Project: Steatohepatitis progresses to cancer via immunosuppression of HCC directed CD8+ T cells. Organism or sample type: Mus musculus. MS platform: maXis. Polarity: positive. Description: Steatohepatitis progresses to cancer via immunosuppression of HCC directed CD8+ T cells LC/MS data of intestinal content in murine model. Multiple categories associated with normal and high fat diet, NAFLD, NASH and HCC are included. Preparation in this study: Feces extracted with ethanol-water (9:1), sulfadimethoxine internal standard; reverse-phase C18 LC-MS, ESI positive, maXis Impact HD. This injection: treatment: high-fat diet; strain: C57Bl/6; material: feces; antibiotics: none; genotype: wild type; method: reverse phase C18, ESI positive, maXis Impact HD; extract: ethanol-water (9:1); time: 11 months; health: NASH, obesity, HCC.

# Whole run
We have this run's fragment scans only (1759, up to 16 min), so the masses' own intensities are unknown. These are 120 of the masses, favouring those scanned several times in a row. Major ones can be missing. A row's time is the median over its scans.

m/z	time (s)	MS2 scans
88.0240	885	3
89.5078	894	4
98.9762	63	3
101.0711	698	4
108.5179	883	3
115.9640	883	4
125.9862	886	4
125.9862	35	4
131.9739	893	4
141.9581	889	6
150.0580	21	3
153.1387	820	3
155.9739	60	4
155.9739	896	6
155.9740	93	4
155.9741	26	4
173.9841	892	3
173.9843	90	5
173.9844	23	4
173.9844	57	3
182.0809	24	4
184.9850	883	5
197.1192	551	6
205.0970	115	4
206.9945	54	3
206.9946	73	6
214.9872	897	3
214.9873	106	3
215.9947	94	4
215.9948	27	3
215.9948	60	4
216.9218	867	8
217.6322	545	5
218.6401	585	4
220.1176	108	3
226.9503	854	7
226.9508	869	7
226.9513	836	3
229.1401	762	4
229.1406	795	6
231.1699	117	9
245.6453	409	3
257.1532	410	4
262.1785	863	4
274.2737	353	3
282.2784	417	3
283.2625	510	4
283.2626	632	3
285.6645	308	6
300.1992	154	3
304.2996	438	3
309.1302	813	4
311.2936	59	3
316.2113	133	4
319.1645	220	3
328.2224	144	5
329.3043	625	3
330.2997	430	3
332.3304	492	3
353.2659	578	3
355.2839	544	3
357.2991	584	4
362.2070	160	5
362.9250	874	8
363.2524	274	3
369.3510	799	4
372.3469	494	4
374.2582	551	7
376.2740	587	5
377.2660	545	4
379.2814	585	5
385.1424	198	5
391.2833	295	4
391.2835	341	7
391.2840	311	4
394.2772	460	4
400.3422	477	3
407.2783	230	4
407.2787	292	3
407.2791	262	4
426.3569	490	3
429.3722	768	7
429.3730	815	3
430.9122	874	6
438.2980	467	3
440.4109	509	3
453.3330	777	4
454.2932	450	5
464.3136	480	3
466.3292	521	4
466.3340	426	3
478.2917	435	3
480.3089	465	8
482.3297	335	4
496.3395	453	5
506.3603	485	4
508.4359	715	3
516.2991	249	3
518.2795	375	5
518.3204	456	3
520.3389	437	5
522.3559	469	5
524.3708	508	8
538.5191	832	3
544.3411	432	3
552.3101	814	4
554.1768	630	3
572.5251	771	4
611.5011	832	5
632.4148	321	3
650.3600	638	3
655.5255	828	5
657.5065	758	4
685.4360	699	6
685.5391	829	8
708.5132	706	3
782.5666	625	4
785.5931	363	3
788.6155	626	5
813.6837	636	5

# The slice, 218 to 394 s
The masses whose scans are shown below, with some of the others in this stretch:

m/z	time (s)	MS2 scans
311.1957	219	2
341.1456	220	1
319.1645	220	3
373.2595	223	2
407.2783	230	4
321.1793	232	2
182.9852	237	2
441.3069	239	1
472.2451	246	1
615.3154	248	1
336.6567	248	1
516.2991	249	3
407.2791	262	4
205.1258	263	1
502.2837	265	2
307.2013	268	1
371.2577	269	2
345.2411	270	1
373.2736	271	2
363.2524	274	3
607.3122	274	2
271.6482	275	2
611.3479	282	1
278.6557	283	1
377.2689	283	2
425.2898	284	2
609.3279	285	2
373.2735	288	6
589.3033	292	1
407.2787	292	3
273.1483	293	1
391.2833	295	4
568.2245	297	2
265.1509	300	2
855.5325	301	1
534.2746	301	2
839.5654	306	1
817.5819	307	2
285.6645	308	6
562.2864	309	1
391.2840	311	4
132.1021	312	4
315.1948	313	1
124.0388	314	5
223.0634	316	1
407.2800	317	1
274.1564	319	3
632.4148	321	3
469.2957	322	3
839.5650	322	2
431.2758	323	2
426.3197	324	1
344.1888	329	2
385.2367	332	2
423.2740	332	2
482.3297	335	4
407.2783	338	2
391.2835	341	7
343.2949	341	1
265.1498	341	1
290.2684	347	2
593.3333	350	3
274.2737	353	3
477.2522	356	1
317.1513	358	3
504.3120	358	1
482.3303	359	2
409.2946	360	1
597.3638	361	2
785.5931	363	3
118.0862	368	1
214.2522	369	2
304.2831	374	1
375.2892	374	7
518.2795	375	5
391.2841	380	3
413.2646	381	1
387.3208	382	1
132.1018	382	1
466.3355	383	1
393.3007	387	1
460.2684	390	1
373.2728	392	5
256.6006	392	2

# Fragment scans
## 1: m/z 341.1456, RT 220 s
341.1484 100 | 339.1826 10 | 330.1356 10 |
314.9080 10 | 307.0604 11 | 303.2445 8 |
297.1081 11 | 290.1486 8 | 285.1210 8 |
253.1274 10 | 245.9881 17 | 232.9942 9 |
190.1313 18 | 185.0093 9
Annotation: Best ion formula, uncertain: C17H22N2NaO4+. Another ion of the same compound would help confirm this.

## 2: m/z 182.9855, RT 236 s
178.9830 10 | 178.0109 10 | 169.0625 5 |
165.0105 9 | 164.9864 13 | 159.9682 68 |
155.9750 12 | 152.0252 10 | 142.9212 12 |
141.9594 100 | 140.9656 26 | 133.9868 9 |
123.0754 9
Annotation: Reads as inorganic or metal-containing ion.

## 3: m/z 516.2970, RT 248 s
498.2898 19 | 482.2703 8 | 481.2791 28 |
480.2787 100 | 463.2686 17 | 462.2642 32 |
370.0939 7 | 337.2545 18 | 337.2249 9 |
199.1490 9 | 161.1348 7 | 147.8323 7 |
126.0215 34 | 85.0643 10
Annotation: Composition C26H46NO7S+; not identified further.
Peak formulas, by exact mass:
- 85.0643 = C5H9O+
- 126.0215 = C2H8NO3S+
- 161.1348 = C9H21S+
- 337.2545 = C21H37OS+ (C5H9NO6 lost)
- 480.2787 = C26H42NO5S+ (2 H2O lost)
- 498.2898 = C26H44NO6S+ (H2O lost)
Ranked candidates for C26H45NO7S [M+H]+:
- taurohyocholic acid, CC(CCC(=O)NCCS(=O)(=O)O)C1CCC2C3C(O)C(O)C4CC(O)CCC4(C)C3CCC12C: 14%
- CC(CCC(=O)NCCS(=O)(=O)O)C1CCC2C3(O)CCC4CC(O)CCC4(C)C3CC(O)C12C: 8%
- not listed: 78%

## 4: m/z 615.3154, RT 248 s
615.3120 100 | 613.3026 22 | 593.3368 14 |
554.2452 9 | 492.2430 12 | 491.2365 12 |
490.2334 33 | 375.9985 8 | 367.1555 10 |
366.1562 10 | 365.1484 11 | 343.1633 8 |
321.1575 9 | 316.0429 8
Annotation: Ion C33H44N4NaO6+, likely [M+Na]+ of C33H44N4O6; structure open. Another ion of the same compound would help confirm this.
Peak formulas, by exact mass:
- 316.0429 = C13H8N4O6+•
- 321.1575 = C18H22N2NaO2+
- 366.1562 = C22H21N3NaO+
- 367.1555 = C22H23O5+
- 615.3120 = C33H44N4NaO6+ (precursor)

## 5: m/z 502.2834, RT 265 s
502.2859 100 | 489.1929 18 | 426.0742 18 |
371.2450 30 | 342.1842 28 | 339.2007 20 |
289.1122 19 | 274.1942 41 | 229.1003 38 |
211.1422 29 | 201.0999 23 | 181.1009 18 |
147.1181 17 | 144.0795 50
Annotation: Best ion formula, uncertain: C26H40N5O3S+. This scan alone may not settle the call.
Peak formulas, by exact mass:
- 201.0999 = C10H11N5+•
- 211.1422 = C9H17N5O+•
- 274.1942 = C13H28N3OS+
- 289.1122 = C14H17N4OS+
- 339.2007 = C22H29NS+•
- 502.2859 = C26H40N5O3S+ (precursor)

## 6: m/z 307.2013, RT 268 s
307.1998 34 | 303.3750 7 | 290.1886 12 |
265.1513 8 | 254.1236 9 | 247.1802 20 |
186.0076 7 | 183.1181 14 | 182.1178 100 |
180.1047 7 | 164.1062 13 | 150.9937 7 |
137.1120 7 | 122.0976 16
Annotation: Ion C17H27N2O3+, likely [M+H]+ of C17H26N2O3; structure open.
Peak formulas, by exact mass:
- 164.1062 = C10H14NO+ (C7H13NO2 lost)
- 182.1178 = C10H16NO2+ (C7H11NO lost)
- 247.1802 = C15H23N2O+ (C2H4O2 lost)
- 307.1998 = C17H27N2O3+ (precursor)

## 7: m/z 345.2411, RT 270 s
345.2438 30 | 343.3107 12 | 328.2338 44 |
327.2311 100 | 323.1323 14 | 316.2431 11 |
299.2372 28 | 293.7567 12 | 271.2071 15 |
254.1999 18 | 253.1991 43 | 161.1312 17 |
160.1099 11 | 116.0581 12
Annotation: Composition C22H33O3+; not identified further.

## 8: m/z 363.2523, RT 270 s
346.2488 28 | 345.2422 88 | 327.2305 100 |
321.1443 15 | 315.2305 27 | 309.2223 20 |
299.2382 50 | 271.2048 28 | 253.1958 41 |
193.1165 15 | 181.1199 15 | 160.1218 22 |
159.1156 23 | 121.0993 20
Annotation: Composition C22H35O4+; not identified further.
Peak formulas, by exact mass:
- 159.1156 = C12H15+
- 253.1958 = C19H25+
- 271.2048 = C19H27O+ (C3H8O3 lost)
- 309.2223 = C22H29O+ (3 H2O lost)
- 315.2305 = C21H31O2+ (CH4O2 lost)
- 327.2305 = C22H31O2+ (2 H2O lost)
- 345.2422 = C22H33O3+ (H2O lost)
- 346.2488 = C22H34O3+•

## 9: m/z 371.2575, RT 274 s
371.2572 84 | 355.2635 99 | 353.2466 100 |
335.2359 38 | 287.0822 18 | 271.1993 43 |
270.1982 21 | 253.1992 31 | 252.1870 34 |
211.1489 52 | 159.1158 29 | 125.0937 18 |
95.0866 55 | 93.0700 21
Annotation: Composition C24H35O3+; not identified further.

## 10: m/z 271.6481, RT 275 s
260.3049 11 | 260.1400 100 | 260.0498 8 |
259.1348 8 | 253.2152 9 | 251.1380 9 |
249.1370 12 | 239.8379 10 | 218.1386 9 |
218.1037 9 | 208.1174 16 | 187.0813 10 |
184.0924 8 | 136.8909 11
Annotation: Formula: undetermined. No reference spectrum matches.

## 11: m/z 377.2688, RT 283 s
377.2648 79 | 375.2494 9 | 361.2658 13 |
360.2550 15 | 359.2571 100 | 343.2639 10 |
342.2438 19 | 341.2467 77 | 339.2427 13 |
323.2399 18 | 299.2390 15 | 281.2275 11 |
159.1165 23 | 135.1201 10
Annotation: Neutral losses: H2O to 359.2571, 2 H2O to 341.2467. Candidate ion formulas, none certain: C23H37O4+ 0.94. If C23H37O4+: assigned ions: 359.2571 C23H35O3+, 341.2467 C23H33O2+, 281.2275 C21H29+, 159.1165 C12H15+. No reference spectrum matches.

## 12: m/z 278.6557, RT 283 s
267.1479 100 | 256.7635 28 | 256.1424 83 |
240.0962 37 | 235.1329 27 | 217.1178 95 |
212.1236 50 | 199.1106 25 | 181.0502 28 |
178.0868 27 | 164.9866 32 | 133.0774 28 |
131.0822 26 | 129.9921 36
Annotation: Formula: undetermined. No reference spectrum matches.

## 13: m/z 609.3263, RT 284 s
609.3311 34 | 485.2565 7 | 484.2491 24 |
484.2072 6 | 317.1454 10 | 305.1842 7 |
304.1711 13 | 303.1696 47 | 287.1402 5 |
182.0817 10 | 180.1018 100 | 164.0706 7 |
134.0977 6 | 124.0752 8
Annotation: Ion C33H45N4O7+, likely [M+H]+ of C33H44N4O7; structure open.
Peak formulas, by exact mass:
- 124.0752 = C7H10NO+
- 164.0706 = C9H10NO2+
- 180.1018 = C10H14NO2+
- 182.0817 = C9H12NO3+
- 287.1402 = C16H19N2O3+
- 303.1696 = C17H23N2O3+
- 305.1842 = C17H25N2O3+
- 317.1454 = C12H21N4O6+
- 484.2072 = C25H30N3O7+ (C8H15N lost)
- 484.2491 = C31H34NO4+
- 609.3311 = C33H45N4O7+ (precursor)

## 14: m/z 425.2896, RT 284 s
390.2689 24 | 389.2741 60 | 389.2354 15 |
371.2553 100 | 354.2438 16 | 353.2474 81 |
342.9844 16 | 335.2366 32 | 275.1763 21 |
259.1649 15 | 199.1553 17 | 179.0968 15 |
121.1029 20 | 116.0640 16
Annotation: Composition C24H41O6+; not identified further. Much of the strong signal is not assigned to this ion.

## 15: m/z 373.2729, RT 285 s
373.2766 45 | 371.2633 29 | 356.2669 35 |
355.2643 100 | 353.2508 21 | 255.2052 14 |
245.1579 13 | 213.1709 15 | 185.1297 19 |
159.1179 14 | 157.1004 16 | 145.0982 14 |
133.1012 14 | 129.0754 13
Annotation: Composition C24H37O3+; not identified further.

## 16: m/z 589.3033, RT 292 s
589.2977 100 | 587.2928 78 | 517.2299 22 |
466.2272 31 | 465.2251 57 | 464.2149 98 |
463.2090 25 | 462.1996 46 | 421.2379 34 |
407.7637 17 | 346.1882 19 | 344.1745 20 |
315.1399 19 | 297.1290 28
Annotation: Composition C33H41N4O6+; not identified further. This scan alone may not settle the call.

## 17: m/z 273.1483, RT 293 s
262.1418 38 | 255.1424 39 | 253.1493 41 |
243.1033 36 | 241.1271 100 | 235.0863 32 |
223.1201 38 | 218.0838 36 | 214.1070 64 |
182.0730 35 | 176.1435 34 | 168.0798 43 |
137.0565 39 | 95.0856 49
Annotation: Fragments with one fitting formula: 95.0856 C7H11+. Formula: undetermined. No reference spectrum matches.

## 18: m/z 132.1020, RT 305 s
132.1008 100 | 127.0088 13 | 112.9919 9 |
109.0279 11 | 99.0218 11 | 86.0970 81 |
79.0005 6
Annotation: Ion C6H14NO2+, likely [M+H]+ of C6H13NO2; structure open. Class: Carboxylic acids and derivatives.
Peak formulas, by exact mass:
- 86.0970 = C5H12N+ (CH2O2 lost)
- 132.1008 = C6H14NO2+ (precursor)
Ranked candidates for C6H13NO2 [M+H]+:
- Isoleucine, CCC(C)C(N)C(=O)O: 21%
- Leucine, CC(C)CC(N)C(=O)O: 6%
- not listed: 73%

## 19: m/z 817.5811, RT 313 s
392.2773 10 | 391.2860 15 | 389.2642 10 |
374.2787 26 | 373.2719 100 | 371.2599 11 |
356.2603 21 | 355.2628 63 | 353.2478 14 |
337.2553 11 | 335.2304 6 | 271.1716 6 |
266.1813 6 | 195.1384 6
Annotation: Composition C48H81O10+; not identified further. Class: Steroids and steroid derivatives.
Peak formulas, by exact mass:
- 195.1384 = C12H19O2+
- 353.2478 = C24H33O2+
- 355.2628 = C24H35O2+
- 373.2719 = C24H37O3+

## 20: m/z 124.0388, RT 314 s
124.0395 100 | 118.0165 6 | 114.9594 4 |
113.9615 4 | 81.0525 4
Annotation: Composition C6H6NO2+; not identified further. This scan alone may not settle the call.

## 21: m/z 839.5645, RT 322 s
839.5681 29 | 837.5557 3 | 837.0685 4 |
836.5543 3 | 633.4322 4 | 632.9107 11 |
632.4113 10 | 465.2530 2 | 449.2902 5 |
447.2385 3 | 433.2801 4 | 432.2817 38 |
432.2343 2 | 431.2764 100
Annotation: Composition C48H80NaO10+; not identified further.
Peak formulas, by exact mass:
- 449.2902 = C26H41O6+
- 839.5681 = C48H80NaO10+ (precursor)

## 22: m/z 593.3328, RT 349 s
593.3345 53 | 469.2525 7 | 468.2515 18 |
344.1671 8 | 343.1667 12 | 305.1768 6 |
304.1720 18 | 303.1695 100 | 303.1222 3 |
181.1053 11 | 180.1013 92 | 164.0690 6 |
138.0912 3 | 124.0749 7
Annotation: Ion C33H45N4O6+, likely [M+H]+ of C33H44N4O6; structure open. Class: Tetrapyrroles and derivatives.
Peak formulas, by exact mass:
- 124.0749 = C7H10NO+
- 180.1013 = C10H14NO2+
- 303.1695 = C17H23N2O3+
- 343.1667 = C22H21N3O+•
- 468.2515 = C31H34NO3+
- 593.3345 = C33H45N4O6+ (precursor)
Ranked candidates for C33H44N4O6 [M+H]+:
- Urobilinogen, CCC1=C(C)C(Cc2[nH]c(Cc3[nH]c(CC4NC(=O)C(C)=C4CC)c(C)c3CCC(=O)O)c(CCC(=O)O)c2C)NC1=O: 47%
- CCC1=C(C)C(Cc2[nH]c(Cc3[nH]c(CC4NC(=O)C(CC)=C4C)c(C)c3CCC(=O)O)c(CCC(=O)O)c2C)NC1=O: 14%
- not listed: 39%

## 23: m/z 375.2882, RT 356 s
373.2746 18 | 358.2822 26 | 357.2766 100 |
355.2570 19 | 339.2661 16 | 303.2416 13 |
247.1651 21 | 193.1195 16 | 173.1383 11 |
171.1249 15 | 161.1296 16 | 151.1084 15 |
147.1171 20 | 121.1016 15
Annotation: Composition C24H39O3+; not identified further.

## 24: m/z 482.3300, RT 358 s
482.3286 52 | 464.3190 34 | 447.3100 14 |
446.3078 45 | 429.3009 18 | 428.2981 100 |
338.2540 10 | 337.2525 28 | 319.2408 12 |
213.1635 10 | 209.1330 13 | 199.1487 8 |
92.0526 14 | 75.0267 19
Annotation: [M+H]+ of C27H47NO4S; a weak lead is CSCCNC(=O)CCC(C)C1CCC2C3C(O)CC4CC(O)CCC4(C)C3CC(O)C12C or something close to it. Class: Steroids and steroid derivatives.
Peak formulas, by exact mass:
- 75.0267 = C3H7S+
- 92.0526 = C3H10NS+
- 199.1487 = C15H19+
- 209.1330 = C16H17+
- 213.1635 = C16H21+
- 319.2408 = C24H31+
- 337.2525 = C24H33O+
- 428.2981 = C27H42NOS+ (3 H2O lost)
- 446.3078 = C27H44NO2S+ (2 H2O lost)
- 464.3190 = C27H46NO3S+ (H2O lost)
- 482.3286 = C27H48NO4S+ (precursor)
Ranked candidates for C27H47NO4S [M+H]+:
- CSCCNC(=O)CCC(C)C1CCC2C3C(O)CC4CC(O)CCC4(C)C3CC(O)C12C: 41%
- CSCCNC(=O)CCC(C)C1CCC2C3C(O)C(O)C4CC(O)CCC4(C)C3CCC12C: 12%
- not listed: 47%

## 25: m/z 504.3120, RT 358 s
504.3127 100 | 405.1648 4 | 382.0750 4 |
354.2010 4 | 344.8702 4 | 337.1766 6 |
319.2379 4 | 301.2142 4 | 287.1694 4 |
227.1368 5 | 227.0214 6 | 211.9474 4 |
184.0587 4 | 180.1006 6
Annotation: Appears at about the same time as scan 24, and the two masses fit one molecule, C27H47NO4S, as [M+H]+ there and [M+Na]+ here. That would make the ion C27H47NNaO4S+.

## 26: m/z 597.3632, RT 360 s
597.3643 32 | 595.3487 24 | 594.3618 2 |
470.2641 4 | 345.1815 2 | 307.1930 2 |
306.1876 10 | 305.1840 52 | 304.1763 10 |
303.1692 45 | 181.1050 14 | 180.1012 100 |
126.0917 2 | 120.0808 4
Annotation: Tentatively Stercobilinogen, CCC1C(=O)NC(Cc2[nH]c(Cc3[nH]c(CC4NC(=O)C(C)C4CC)c(C)c3CCC(=O)O)c(CCC(=O)O)c2C)C1C (C33H48N4O6, [M+H]+).
Peak formulas, by exact mass:
- 120.0808 = C8H10N+
- 180.1012 = C10H14NO2+
- 303.1692 = C17H23N2O3+
- 304.1763 = C14H26NO6+
- 305.1840 = C17H25N2O3+
- 597.3643 = C33H49N4O6+ (precursor)
Ranked candidates for C33H48N4O6 [M+H]+:
- Stercobilinogen, CCC1C(=O)NC(Cc2[nH]c(Cc3[nH]c(CC4NC(=O)C(C)C4CC)c(C)c3CCC(=O)O)c(CCC(=O)O)c2C)C1C: 55%
- not listed: 45%

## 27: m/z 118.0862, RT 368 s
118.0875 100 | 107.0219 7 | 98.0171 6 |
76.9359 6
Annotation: Composition C5H12NO2+; not identified further.

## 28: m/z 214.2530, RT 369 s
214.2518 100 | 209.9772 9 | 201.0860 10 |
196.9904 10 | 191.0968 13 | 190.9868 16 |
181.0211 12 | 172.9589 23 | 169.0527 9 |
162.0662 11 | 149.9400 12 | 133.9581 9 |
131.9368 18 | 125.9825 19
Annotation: Best ion formula, uncertain: C14H32N+. Much of the strong signal is not assigned to this ion.

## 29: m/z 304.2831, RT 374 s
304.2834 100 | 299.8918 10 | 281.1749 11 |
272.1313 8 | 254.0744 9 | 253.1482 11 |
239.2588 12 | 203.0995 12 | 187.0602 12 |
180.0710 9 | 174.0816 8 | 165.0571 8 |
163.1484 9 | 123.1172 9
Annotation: Best ion formula, uncertain: C17H38NO3+. This scan alone may not settle the call.

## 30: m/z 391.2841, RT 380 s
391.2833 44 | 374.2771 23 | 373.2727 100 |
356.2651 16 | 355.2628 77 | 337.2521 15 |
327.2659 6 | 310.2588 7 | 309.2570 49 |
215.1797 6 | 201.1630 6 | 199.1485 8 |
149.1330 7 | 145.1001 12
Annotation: Neutral formula C24H38O4 ([M+H]+); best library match 12-Ketolithocholic acid, SMILES C1(C(C)CCC(=O)O)CCC2C3CCC4CC(O)CCC4(C)C3CC(=O)C12C.
Peak formulas, by exact mass:
- 145.1001 = C11H13+
- 149.1330 = C11H17+
- 199.1485 = C15H19+ (C9H20O4 lost)
- 201.1630 = C15H21+ (C9H18O4 lost)
- 215.1797 = C16H23+ (C8H16O4 lost)
- 309.2570 = C23H33+
- 337.2521 = C24H33O+ (3 H2O lost)
- 355.2628 = C24H35O2+ (2 H2O lost)
- 373.2727 = C24H37O3+ (H2O lost)
- 391.2833 = C24H39O4+ (precursor)

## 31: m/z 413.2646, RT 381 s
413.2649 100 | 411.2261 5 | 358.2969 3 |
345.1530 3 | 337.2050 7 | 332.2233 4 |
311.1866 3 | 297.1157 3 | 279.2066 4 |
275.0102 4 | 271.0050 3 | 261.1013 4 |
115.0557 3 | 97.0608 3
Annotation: Elutes with scan 30, and the two masses fit one molecule, C24H38O4, as [M+H]+ there and [M+Na]+ here. The ion is then C24H38NaO4+.

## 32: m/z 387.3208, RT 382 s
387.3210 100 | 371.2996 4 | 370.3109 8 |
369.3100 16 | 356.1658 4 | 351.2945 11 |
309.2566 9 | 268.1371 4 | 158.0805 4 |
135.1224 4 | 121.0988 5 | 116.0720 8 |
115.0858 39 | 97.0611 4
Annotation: Ion C21H43N2O4+, likely [M+H]+ of C21H42N2O4; structure open.
Peak formulas, by exact mass:
- 115.0858 = C5H11N2O+
- 158.0805 = C7H12NO3+
- 369.3100 = C21H41N2O3+ (H2O lost)
- 387.3210 = C21H43N2O4+ (precursor)

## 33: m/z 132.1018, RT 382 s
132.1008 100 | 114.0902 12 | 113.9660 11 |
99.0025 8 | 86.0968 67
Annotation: Ion C6H14NO2+, likely [M+H]+ of C6H13NO2; structure open.
Peak formulas, by exact mass:
- 86.0968 = C5H12N+ (CH2O2 lost)
- 132.1008 = C6H14NO2+ (precursor)

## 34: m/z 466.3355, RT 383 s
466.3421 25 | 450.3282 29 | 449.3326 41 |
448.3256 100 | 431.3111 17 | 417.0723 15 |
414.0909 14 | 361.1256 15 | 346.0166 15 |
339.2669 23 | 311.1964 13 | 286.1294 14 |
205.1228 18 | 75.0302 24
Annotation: Best ion formula, uncertain: C27H48NO3S+. This scan alone may not settle the call.

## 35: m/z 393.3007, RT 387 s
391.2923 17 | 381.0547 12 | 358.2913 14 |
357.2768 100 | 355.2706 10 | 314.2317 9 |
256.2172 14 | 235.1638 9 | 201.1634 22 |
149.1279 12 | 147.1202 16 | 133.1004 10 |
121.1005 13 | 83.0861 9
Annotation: Best ion formula, uncertain: C24H41O4+.
Peak formulas, by exact mass:
- 83.0861 = C6H11+
- 121.1005 = C9H13+
- 133.1004 = C10H13+
- 201.1634 = C15H21+ (C9H20O4 lost)
- 256.2172 = C19H28+•
- 357.2768 = C24H37O2+ (2 H2O lost)
Ranked candidates for C24H40O4 [M+H]+:
- Hyodeoxycholic acid, CC(CCC(=O)O)C1CCC2C3CC(O)C4CC(O)CCC4(C)C3CCC12C: 7%
- Deoxycholic acid, CC(CCC(=O)O)C1CCC2C3CCC4CC(O)CCC4(C)C3CC(O)C12C: 3%
- not listed: 90%

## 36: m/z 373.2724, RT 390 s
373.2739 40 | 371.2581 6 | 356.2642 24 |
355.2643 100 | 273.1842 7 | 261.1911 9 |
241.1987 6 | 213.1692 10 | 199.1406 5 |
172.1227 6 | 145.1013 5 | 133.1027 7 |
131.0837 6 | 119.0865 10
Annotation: Composition C24H37O3+; not identified further.
Peak formulas, by exact mass:
- 145.1013 = C11H13+
- 273.1842 = C18H25O2+ (C6H12O lost)
- 355.2643 = C24H35O2+ (H2O lost)
- 373.2739 = C24H37O3+ (precursor)

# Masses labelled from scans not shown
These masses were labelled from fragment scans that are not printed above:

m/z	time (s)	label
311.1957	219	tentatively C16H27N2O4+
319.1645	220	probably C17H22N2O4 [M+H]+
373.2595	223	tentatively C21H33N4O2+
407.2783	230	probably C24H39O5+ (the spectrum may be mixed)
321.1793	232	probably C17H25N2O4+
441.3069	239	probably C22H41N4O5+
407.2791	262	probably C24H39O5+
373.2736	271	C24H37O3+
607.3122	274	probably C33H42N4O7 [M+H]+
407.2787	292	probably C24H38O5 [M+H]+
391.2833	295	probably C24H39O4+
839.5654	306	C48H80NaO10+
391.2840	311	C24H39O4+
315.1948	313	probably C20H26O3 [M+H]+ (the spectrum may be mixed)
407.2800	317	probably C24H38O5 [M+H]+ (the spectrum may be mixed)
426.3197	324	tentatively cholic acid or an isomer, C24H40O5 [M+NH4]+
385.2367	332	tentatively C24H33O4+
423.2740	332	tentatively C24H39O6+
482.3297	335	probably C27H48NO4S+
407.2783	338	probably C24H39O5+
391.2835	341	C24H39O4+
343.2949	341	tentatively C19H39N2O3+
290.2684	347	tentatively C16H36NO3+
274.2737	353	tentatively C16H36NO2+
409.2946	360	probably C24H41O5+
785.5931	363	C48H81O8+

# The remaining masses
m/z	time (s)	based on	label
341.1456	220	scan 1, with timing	probably [M+Na]+ of the molecule that gives 319.1645 (C17H22N2O4)
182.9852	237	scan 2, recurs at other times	probably an inorganic or metal-containing ion (perhaps background, or a peak's tail)
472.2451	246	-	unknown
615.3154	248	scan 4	probably C33H44N4O6 [M+Na]+
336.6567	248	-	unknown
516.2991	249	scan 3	C26H46NO7S+
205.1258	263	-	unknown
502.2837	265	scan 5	tentatively C26H40N5O3S+
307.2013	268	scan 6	probably C17H26N2O3 [M+H]+
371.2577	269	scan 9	probably C24H35O3+
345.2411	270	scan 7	probably C22H33O3+
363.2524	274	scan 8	C22H35O4+
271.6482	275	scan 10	unknown
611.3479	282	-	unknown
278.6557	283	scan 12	unknown
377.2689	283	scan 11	unknown
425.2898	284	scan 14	probably C24H41O6+ (the spectrum may be mixed)
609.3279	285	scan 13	probably C33H44N4O7 [M+H]+
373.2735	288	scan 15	probably C24H37O3+
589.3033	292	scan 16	probably C33H41N4O6+
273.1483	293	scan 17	unknown
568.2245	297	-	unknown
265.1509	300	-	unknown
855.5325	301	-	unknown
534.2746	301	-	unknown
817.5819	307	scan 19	C48H81O10+
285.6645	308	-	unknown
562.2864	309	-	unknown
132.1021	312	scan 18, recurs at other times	probably C6H13NO2 [M+H]+ (perhaps background, or a peak's tail)
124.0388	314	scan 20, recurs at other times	probably C6H6NO2+ (perhaps background, or a peak's tail)
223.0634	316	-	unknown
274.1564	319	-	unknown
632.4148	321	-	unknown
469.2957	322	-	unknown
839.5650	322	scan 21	C48H80NaO10+
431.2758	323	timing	probably [M+Na]+ of the molecule that gives 426.3197 (tentatively cholic acid or an isomer)
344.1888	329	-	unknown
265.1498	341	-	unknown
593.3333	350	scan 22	probably C33H44N4O6 [M+H]+
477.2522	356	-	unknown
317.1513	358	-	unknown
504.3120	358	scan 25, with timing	probably [M+Na]+ of the molecule that gives 482.3303 (C27H47NO4S)
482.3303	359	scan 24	tentatively CSCCNC(=O)CCC(C)C1CCC2C3C(O)CC4CC(O)CCC4(C)C3CC(O)C12C or an isomer, C27H47NO4S [M+H]+
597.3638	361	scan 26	tentatively Stercobilinogen, C33H48N4O6 [M+H]+
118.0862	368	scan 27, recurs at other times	probably C5H12NO2+ (perhaps background, or a peak's tail)
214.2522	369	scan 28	tentatively C14H32N+ (the spectrum may be mixed)
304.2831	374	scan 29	tentatively C17H38NO3+
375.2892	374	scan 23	probably C24H39O3+
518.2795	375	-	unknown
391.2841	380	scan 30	putatively 12-Ketolithocholic acid, C24H38O4 [M+H]+
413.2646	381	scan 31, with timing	probably [M+Na]+ of the molecule that gives 391.2841 (putatively 12-Ketolithocholic acid)
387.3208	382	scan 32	probably C21H42N2O4 [M+H]+
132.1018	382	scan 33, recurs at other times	probably C6H13NO2 [M+H]+ (perhaps background, or a peak's tail)
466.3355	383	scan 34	tentatively C27H48NO3S+
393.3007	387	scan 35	tentatively C24H41O4+
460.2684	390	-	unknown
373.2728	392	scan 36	C24H37O3+
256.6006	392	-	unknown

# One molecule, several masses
- At 220 s, 2 masses probably come from one molecule, C17H22N2O4: 319.1645 [M+H]+ and 341.1456 [M+Na]+.
- At 324 s, 2 masses probably come from one molecule, tentatively cholic acid or an isomer (C24H40O5): 426.3197 [M+NH4]+ and 431.2758 [M+Na]+.
- At 359 s, 2 masses probably come from one molecule, tentatively CSCCNC(=O)CCC(C)C1CCC2C3C(O)CC4CC(O)CCC4(C)C3CC(O)C12C or an isomer (C27H47NO4S): 482.3303 [M+H]+ and 504.3120 [M+Na]+.
- At 380 s, 2 masses probably come from one molecule, putatively 12-Ketolithocholic acid (C24H38O4): 391.2841 [M+H]+ and 413.2646 [M+Na]+.